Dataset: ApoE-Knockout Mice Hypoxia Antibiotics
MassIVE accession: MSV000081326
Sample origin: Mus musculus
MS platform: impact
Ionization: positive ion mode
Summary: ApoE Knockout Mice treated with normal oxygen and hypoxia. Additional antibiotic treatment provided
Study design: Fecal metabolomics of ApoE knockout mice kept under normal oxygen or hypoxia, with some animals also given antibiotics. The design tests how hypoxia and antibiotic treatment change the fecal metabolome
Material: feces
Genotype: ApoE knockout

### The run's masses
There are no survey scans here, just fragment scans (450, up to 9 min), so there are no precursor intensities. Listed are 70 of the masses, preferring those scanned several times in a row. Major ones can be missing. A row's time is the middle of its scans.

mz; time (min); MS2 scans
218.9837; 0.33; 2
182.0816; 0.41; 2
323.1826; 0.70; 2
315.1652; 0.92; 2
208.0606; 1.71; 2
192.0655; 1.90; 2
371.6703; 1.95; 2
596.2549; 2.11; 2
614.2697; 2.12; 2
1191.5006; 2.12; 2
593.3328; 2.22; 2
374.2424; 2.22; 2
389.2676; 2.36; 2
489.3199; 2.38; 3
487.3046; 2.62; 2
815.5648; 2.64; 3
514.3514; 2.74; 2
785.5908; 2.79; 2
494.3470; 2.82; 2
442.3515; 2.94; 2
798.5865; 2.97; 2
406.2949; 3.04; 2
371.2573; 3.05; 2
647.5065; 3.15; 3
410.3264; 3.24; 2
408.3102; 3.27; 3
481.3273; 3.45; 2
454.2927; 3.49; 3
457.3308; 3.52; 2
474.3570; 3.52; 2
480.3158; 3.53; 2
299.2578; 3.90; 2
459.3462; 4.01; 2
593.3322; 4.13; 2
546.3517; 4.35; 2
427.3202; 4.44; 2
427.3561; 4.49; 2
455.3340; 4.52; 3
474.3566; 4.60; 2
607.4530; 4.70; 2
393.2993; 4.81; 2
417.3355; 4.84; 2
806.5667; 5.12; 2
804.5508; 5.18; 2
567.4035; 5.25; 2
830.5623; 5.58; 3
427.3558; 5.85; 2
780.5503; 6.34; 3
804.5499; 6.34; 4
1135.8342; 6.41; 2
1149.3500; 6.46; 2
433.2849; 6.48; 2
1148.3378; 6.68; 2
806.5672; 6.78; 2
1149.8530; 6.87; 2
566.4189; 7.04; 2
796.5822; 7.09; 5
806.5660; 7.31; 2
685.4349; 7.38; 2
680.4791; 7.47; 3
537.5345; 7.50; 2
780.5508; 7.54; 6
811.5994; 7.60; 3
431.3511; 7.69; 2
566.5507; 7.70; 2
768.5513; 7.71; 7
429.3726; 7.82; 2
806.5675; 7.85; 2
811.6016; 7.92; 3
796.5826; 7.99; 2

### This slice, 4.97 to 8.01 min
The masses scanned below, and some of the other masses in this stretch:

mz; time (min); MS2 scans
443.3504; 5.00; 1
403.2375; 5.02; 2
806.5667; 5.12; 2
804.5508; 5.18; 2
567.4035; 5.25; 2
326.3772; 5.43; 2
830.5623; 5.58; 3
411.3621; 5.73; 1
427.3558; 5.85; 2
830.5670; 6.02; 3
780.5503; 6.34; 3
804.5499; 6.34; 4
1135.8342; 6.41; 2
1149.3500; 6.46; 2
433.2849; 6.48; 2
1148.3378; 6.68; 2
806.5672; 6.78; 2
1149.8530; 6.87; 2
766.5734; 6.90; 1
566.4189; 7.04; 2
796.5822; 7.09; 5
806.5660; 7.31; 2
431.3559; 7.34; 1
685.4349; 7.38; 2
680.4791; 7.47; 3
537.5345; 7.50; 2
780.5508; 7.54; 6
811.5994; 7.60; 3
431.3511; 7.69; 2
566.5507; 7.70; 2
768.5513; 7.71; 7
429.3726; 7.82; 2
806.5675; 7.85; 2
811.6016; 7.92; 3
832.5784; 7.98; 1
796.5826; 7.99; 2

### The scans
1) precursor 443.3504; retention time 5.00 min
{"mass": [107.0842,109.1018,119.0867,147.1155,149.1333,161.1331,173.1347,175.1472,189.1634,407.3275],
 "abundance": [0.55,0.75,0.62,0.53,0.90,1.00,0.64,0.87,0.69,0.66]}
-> Peaks explained: 189.1634 C14H21+, 175.1472 C13H19+, 161.1331 C12H17+, 149.1333 C11H17+, 109.1018 C8H13+. Ion C29H47O3+, likely [M+H]+ of C29H46O3; structure open. Confidence 0.81.

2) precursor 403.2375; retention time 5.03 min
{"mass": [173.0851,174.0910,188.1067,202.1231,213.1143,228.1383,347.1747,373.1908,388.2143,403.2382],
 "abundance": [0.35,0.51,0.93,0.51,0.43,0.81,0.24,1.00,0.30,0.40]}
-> Possibly a dimer of the ion at 202.1231. Candidate ion formulas, none certain: C26H31N2O2+, score 0.60. The first would be C26H30N2O2 as [M+H]+. Assuming C26H31N2O2+: assigned ions: 373.1908 C24H25N2O2+, 347.1747 C22H23N2O2+, 228.1383 C15H18NO+, 202.1231 C13H16NO+, 188.1067 C12H14NO+, 174.0910 C11H12NO+. Precursor loses C4H8 to 347.1747.

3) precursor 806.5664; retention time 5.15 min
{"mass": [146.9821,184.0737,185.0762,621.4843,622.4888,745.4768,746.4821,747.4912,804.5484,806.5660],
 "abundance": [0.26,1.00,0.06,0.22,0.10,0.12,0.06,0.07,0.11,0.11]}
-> Ion C46H81NO8P+, likely [M+H]+ of C46H80NO8P; structure open. Confidence 0.92. Likely class: Glycerophospholipids.

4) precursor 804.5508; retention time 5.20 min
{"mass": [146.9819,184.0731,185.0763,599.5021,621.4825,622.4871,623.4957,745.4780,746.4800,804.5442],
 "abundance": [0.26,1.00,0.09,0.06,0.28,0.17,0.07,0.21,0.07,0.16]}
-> Assigned product ions: 745.4780 C43H70O8P+, 599.5021 C39H67O4+, 184.0731 C5H15NO4P+. Lipid PC 38:7 (C46H78NO8P, [M+H]+); chains and positions are not fixed. Confidence 0.92.

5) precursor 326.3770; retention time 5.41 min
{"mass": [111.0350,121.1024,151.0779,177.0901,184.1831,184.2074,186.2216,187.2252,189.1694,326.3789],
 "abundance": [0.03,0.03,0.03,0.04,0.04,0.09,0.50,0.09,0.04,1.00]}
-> [M]+ of C22H48N; probably Didecyl-dimethylammonium, CCCCCCCCCC[N+](C)(C)CCCCCCCCCC or a near isomer. Confidence 0.83. Likely class: Organonitrogen compounds.
Chance of each structure for C22H48N [M]+:
- 42% Didecyl-dimethylammonium, CCCCCCCCCC[N+](C)(C)CCCCCCCCCC
- 58% not listed

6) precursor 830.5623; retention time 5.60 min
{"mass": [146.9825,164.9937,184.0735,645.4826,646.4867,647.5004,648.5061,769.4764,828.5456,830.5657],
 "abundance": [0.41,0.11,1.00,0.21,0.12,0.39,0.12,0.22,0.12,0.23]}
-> Composition C46H82NNaO8P+; not identified further. Confidence 0.93. Likely class: Glycerophospholipids. This scan alone may not settle the call.

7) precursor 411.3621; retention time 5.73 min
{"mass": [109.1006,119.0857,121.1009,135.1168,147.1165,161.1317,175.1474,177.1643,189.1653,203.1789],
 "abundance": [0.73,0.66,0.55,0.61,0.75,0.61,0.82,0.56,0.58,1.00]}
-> Ion C29H47O+, likely [M+H]+ of C29H46O; structure open. Confidence 0.82.
Chance of each structure for C29H46O [M+H]+:
- 29% CC1(C)CCC2CCC3(C)C(=CCC4C5(C)CCC(=O)C(C)(C)C5CCC43C)C2C1
- 3% CC1CCC2(C)CCC3(C)C(=CCC4C5(C)CCC(=O)C(C)C5CCC43C)C2C1C
- 68% not listed

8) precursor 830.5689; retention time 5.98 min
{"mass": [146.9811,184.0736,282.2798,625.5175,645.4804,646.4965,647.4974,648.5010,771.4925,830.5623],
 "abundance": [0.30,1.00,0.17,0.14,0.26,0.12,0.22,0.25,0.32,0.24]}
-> Ion formula probably C48H81NO8P+. Confidence 0.74. Likely class: Glycerophospholipids.

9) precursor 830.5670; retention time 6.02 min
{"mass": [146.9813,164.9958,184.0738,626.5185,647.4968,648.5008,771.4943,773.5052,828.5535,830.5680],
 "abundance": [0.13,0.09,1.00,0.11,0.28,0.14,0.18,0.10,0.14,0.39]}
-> Fragments: 771.4943 C45H72O8P+, 184.0738 C5H15NO4P+. Ion formula probably C48H81NO8P+. Confidence 0.74. Likely class: Glycerophospholipids.

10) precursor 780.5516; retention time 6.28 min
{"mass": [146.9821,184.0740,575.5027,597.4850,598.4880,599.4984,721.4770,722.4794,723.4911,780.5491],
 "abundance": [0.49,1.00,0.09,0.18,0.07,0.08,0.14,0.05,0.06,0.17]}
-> Ion formula probably C42H80NNaO8P+. Confidence 0.62. Likely class: Glycerophospholipids.

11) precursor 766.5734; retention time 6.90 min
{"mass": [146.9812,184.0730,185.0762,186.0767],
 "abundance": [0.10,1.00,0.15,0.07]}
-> Composition C44H81NO7P+; not identified further. Confidence 1.00. Likely class: Glycerophospholipids.

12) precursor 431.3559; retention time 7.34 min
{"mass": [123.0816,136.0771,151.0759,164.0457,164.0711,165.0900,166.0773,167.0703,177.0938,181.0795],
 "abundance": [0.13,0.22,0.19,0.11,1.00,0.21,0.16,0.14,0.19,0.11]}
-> Low-mass fragments fit 151.0759 C9H11O2+.

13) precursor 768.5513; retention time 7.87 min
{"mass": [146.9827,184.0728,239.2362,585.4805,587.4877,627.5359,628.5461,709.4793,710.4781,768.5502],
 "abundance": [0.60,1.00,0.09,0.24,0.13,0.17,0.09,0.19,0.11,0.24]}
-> Composition C43H79NO8P+; not identified further. Confidence 0.98. Likely class: Glycerophospholipids.

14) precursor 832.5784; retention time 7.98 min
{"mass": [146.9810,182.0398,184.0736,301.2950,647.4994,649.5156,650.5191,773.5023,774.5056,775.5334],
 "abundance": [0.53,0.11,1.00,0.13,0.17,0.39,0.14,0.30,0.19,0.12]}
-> Ion formula probably C46H84NNaO8P+. Another ion of the same compound would help confirm this. Confidence 0.88.

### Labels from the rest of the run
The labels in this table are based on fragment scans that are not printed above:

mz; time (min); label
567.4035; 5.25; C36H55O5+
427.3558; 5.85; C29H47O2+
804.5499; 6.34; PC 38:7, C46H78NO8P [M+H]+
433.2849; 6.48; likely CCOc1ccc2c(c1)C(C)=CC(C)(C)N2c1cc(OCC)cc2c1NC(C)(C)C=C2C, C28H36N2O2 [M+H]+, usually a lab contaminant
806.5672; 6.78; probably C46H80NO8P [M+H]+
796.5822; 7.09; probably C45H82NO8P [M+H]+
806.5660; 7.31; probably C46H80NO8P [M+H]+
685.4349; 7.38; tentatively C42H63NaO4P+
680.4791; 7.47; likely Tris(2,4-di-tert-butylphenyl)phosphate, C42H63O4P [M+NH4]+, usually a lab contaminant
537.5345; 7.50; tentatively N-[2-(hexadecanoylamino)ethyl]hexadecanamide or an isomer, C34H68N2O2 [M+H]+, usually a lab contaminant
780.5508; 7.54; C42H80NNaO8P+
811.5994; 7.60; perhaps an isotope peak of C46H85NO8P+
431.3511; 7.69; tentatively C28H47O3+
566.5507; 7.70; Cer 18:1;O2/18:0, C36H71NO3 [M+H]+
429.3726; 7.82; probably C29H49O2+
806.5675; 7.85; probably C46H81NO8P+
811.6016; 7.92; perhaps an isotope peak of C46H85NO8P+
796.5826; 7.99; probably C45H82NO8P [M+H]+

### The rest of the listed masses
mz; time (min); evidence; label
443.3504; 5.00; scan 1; probably C29H46O3 [M+H]+
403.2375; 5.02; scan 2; no label
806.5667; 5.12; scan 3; probably C46H80NO8P [M+H]+
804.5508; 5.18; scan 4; PC 38:7, C46H78NO8P [M+H]+
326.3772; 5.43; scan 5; likely Didecyl-dimethylammonium or an isomer, C22H48N [M]+, usually a lab contaminant
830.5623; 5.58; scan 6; probably C46H82NNaO8P+
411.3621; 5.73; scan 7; probably C29H46O [M+H]+
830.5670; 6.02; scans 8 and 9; tentatively C48H81NO8P+
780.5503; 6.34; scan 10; tentatively C42H80NNaO8P+
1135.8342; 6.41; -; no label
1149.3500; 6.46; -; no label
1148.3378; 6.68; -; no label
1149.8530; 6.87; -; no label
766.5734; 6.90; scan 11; C44H81NO7P+
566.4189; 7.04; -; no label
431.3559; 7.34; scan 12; no label
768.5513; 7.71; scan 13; C43H79NO8P+
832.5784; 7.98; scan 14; tentatively C46H84NNaO8P+